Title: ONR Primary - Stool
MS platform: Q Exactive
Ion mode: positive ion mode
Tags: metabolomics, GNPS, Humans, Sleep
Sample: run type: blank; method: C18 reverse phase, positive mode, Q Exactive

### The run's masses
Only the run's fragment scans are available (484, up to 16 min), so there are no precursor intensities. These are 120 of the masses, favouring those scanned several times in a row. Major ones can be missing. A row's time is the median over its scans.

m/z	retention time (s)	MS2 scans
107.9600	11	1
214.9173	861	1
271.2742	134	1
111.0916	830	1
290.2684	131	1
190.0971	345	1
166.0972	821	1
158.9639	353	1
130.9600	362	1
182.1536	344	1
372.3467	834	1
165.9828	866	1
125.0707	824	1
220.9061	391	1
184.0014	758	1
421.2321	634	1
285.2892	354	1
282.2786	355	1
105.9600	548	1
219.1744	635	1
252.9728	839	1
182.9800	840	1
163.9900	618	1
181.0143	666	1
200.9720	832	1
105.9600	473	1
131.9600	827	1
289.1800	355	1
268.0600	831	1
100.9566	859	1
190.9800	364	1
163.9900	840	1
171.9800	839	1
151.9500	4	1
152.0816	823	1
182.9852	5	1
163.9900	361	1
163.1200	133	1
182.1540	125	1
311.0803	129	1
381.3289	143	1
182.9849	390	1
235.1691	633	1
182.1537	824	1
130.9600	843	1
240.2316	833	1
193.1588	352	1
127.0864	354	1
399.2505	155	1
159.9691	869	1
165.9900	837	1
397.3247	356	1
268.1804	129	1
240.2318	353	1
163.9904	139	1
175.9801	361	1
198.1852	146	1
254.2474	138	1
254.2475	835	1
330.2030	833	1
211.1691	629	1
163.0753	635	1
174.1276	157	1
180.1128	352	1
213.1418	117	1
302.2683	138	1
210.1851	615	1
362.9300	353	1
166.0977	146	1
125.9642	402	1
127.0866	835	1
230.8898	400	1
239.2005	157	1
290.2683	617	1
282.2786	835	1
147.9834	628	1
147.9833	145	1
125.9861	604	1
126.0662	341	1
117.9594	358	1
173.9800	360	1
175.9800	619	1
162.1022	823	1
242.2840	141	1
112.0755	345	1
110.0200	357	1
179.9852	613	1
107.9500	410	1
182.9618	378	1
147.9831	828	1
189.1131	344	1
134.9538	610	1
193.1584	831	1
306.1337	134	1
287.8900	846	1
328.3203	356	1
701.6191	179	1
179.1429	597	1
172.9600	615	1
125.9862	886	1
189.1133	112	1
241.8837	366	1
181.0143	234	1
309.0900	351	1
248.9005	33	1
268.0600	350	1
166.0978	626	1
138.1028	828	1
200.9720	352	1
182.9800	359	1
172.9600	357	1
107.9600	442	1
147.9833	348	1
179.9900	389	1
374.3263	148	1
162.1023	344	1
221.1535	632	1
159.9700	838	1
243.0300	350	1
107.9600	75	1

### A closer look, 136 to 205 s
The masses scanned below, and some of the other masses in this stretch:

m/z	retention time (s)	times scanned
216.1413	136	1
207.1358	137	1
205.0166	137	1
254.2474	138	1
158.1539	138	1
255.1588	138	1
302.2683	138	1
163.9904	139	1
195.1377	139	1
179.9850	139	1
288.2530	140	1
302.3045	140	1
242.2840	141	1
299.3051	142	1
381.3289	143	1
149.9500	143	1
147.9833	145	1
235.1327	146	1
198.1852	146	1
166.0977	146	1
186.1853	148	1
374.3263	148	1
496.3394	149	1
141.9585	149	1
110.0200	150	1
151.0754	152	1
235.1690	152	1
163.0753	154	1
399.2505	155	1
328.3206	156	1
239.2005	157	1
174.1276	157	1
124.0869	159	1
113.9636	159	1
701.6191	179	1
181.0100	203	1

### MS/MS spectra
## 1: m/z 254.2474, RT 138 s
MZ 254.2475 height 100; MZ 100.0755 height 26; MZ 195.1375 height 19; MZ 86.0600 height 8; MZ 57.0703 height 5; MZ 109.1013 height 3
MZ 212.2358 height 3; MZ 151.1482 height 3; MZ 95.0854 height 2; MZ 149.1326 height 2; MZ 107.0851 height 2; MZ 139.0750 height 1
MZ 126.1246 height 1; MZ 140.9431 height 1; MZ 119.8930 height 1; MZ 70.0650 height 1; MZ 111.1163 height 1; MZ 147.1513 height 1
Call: Ion C16H32NO+, likely [M+H]+ of C16H31NO; structure open.
Peak assignments: 57.0703 C4H9+; 70.0650 C4H8N+; 86.0600 C4H8NO+; 95.0854 C7H11+; 100.0755 C5H10NO+; 107.0851 C8H11+; 109.1013 C8H13+; 111.1163 C8H15+; 151.1482 C11H19+; 254.2475 C16H32NO+ (precursor)

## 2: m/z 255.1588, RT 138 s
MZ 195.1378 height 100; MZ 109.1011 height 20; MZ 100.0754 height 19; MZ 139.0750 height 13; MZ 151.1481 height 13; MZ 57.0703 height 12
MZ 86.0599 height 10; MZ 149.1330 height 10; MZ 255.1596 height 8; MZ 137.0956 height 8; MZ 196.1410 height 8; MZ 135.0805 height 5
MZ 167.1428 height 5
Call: Ion C14H23O4+, likely [M+H]+ of C14H22O4; structure open.
Peak assignments: 57.0703 C4H9+; 109.1011 C8H13+; 135.0805 C9H11O+; 137.0956 C9H13O+; 139.0750 C8H11O2+; 149.1330 C11H17+; 151.1481 C11H19+; 167.1428 C11H19O+; 195.1378 C12H19O2+; 255.1596 C14H23O4+ (precursor)

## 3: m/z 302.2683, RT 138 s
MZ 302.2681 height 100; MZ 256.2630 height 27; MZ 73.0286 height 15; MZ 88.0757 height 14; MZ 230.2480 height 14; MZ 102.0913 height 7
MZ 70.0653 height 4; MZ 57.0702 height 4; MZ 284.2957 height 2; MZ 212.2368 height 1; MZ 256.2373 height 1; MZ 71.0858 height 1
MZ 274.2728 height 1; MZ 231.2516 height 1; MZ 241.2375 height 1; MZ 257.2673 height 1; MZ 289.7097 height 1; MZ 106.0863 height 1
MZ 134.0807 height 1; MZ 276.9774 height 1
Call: Ion C17H36NO3+, likely [M+H]+ of C17H35NO3; structure open.
Peak assignments: 57.0702 C4H9+; 70.0653 C4H8N+; 71.0858 C5H11+; 73.0286 C3H5O2+; 88.0757 C4H10NO+; 102.0913 C5H12NO+; 212.2368 C14H30N+; 230.2480 C14H32NO+; 256.2630 C16H34NO+; 302.2681 C17H36NO3+ (precursor)

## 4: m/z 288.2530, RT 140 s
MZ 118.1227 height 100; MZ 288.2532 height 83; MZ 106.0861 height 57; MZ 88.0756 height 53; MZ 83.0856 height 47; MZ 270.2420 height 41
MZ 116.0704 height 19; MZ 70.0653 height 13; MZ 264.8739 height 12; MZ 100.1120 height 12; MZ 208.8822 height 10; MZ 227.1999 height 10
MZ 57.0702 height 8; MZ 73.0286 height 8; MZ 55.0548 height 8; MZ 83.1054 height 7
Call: Ion C16H34NO3+, likely [M+H]+ of C16H33NO3; structure open.
Peak assignments: 55.0548 C4H7+; 57.0702 C4H9+; 70.0653 C4H8N+; 73.0286 C3H5O2+; 83.0856 C6H11+; 88.0756 C4H10NO+; 100.1120 C6H14N+; 106.0861 C4H12NO2+; 116.0704 C5H10NO2+; 118.1227 C6H16NO+; 227.1999 C14H27O2+; 270.2420 C16H32NO2+; 288.2532 C16H34NO3+ (precursor)

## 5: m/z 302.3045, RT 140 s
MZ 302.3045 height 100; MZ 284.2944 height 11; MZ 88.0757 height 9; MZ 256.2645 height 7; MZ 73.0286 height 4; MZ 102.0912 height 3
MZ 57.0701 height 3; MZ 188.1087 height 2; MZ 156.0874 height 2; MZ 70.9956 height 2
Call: Ion formula C18H40NO2+; adduct and structure open. Class: Fatty Acyls.
Peak assignments: 57.0701 C4H9+; 73.0286 C3H5O2+; 284.2944 C18H38NO+; 302.3045 C18H40NO2+ (precursor)

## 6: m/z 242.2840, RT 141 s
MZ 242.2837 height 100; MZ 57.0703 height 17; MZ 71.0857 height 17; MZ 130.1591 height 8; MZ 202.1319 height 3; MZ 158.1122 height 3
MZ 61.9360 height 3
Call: Ion formula C16H36N+; adduct and structure open.
Peak assignments: 57.0703 C4H9+; 71.0857 C5H11+; 130.1591 C8H20N+; 242.2837 C16H36N+ (precursor)

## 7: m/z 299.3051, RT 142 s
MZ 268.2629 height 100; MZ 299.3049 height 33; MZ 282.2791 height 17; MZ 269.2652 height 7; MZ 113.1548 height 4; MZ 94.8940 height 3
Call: Tentatively N-[3-(methylamino)propyl]tetradecanamide, CCCCCCCCCCCCCC(=O)NCCCNC or a related isomer (C18H38N2O, [M+H]+).
Peak assignments: 268.2629 C17H34NO+; 282.2791 C18H36NO+; 299.3049 C18H39N2O+ (precursor)

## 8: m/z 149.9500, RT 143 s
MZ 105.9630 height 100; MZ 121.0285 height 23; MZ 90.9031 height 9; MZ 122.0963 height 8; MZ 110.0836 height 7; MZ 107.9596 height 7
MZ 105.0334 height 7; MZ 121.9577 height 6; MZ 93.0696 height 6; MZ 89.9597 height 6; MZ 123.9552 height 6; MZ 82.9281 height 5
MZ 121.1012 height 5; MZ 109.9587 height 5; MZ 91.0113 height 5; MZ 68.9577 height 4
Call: Likely inorganic or metal-containing ion.

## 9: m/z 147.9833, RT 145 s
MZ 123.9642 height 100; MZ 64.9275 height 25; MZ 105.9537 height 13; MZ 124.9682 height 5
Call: Likely inorganic or metal-containing ion.

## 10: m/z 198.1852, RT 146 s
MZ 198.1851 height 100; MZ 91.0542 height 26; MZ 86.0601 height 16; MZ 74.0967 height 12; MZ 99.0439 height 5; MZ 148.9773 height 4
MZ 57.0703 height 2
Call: Ion C12H24NO+, likely [M+H]+ of C12H23NO; structure open.
Peak assignments: 57.0703 C4H9+; 74.0967 C4H12N+; 86.0601 C4H8NO+; 91.0542 C7H7+; 198.1851 C12H24NO+ (precursor)

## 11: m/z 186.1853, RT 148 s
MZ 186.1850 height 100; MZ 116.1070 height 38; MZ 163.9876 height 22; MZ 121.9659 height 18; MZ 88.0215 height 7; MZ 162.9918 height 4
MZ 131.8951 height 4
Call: Ion C11H24NO+, likely [M+H]+ of C11H23NO; structure open.

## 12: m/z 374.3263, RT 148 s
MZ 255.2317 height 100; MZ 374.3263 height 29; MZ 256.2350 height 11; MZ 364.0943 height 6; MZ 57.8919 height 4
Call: Tentative composition C21H44NO4+.
Peak assignments: 255.2317 C16H31O2+; 374.3263 C21H44NO4+ (precursor)

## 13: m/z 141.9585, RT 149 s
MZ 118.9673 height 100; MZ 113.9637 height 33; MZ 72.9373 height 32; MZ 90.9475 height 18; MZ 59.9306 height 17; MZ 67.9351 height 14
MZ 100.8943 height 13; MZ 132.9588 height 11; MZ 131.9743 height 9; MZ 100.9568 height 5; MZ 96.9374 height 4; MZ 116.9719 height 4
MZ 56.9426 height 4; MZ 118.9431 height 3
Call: Likely inorganic or metal-containing ion.

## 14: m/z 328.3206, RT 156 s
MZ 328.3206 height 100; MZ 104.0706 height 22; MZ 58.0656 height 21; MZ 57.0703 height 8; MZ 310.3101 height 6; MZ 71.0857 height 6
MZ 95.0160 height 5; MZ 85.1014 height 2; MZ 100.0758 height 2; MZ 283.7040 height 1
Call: Tentatively carboxymethyl-hexadecyl-dimethylazanium, CCCCCCCCCCCCCCCC[N+](C)(C)CC(=O)[O-] or a related isomer (C20H41NO2, [M+H]+).
Peak assignments: 57.0703 C4H9+; 58.0656 C3H8N+; 71.0857 C5H11+; 85.1014 C6H13+; 100.0758 C5H10NO+; 104.0706 C4H10NO2+; 310.3101 C20H40NO+; 328.3206 C20H42NO2+ (precursor)
Chance of each structure for C20H41NO2 [M+H]+: carboxymethyl-hexadecyl-dimethylazanium, CCCCCCCCCCCCCCCC[N+](C)(C)CC(=O)[O-] (0.47); none of these (0.53)

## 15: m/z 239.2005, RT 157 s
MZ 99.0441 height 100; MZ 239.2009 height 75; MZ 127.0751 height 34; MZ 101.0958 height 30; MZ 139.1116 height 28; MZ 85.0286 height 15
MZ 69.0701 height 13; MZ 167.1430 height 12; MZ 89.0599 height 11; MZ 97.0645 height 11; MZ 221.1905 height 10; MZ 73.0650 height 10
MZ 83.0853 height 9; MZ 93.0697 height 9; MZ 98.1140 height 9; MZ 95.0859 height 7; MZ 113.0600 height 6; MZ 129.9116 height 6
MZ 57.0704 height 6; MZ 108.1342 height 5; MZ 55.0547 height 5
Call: Ion formula C15H27O2+; adduct and structure open.
Peak assignments: 55.0547 C4H7+; 57.0704 C4H9+; 69.0701 C5H9+; 73.0650 C4H9O+; 83.0853 C6H11+; 85.0286 C4H5O2+; 93.0697 C7H9+; 95.0859 C7H11+; 97.0645 C6H9O+; 99.0441 C5H7O2+; 101.0958 C6H13O+; 113.0600 C6H9O2+; 127.0751 C7H11O2+; 139.1116 C9H15O+; 167.1430 C11H19O+; 221.1905 C15H25O+; 239.2009 C15H27O2+ (precursor)

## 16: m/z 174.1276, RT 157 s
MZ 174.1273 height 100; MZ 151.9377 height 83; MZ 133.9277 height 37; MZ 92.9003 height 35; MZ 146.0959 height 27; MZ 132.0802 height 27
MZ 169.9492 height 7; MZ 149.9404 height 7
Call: Tentative composition C12H16N+.

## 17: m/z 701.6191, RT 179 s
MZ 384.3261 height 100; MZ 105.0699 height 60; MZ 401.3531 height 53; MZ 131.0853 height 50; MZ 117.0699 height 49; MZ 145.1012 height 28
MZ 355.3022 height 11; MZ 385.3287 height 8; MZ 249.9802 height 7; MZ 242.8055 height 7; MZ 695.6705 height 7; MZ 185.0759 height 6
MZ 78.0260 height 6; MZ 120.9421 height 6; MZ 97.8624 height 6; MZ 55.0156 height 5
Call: Tentatively CCCCCCC(O)CCCCCCCCCCC(=O)NCc1cccc(CNC(=O)CCCCCCCCCCC(O)CCCCCC)c1 or a related isomer (C44H80N2O4, [M+H]+).
Peak assignments: 105.0699 C8H9+; 117.0699 C9H9+; 131.0853 C10H11+; 145.1012 C11H13+; 384.3261 C26H42NO+; 401.3531 C26H45N2O+

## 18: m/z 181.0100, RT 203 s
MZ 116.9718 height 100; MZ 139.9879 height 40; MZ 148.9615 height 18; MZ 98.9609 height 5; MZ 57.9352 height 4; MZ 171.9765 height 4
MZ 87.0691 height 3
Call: Likely inorganic or metal-containing ion.

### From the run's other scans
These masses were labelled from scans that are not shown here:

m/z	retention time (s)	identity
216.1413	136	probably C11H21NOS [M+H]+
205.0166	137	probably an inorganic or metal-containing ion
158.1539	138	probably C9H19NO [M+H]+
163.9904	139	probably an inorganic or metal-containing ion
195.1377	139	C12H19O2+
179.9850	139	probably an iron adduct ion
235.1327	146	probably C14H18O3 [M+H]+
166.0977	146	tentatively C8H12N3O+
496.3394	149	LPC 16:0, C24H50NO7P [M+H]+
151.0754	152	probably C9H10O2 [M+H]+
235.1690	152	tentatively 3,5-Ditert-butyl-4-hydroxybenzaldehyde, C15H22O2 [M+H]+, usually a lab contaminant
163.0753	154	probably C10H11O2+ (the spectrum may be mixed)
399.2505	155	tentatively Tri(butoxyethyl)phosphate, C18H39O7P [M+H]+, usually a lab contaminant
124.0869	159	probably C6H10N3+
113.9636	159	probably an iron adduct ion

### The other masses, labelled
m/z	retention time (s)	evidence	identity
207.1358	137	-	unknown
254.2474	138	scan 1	probably C16H31NO [M+H]+
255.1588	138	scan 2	probably C14H22O4 [M+H]+
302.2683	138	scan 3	probably C17H35NO3 [M+H]+
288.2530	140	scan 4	probably C16H33NO3 [M+H]+
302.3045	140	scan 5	C18H40NO2+
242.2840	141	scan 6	C16H36N+
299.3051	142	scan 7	tentatively N-[3-(methylamino)propyl]tetradecanamide or an isomer, C18H38N2O [M+H]+, usually a lab contaminant
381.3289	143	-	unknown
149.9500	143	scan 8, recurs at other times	probably an inorganic or metal-containing ion (perhaps background, or a peak's tail)
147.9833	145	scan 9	probably an inorganic or metal-containing ion
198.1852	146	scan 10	probably C12H23NO [M+H]+
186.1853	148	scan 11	probably C11H23NO [M+H]+
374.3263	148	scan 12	tentatively C21H44NO4+
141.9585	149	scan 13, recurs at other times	probably an inorganic or metal-containing ion (perhaps background, or a peak's tail)
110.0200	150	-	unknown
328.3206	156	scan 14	tentatively carboxymethyl-hexadecyl-dimethylazanium or an isomer, C20H41NO2 [M+H]+, usually a lab contaminant
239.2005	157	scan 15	C15H27O2+
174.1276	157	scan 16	tentatively C12H16N+
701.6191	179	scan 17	tentatively CCCCCCC(O)CCCCCCCCCCC(=O)NCc1cccc(CNC(=O)CCCCCCCCCCC(O)CCCCCC)c1 or an isomer, C44H80N2O4 [M+H]+, usually a lab contaminant
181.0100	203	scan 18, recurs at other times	probably an inorganic or metal-containing ion (perhaps background, or a peak's tail)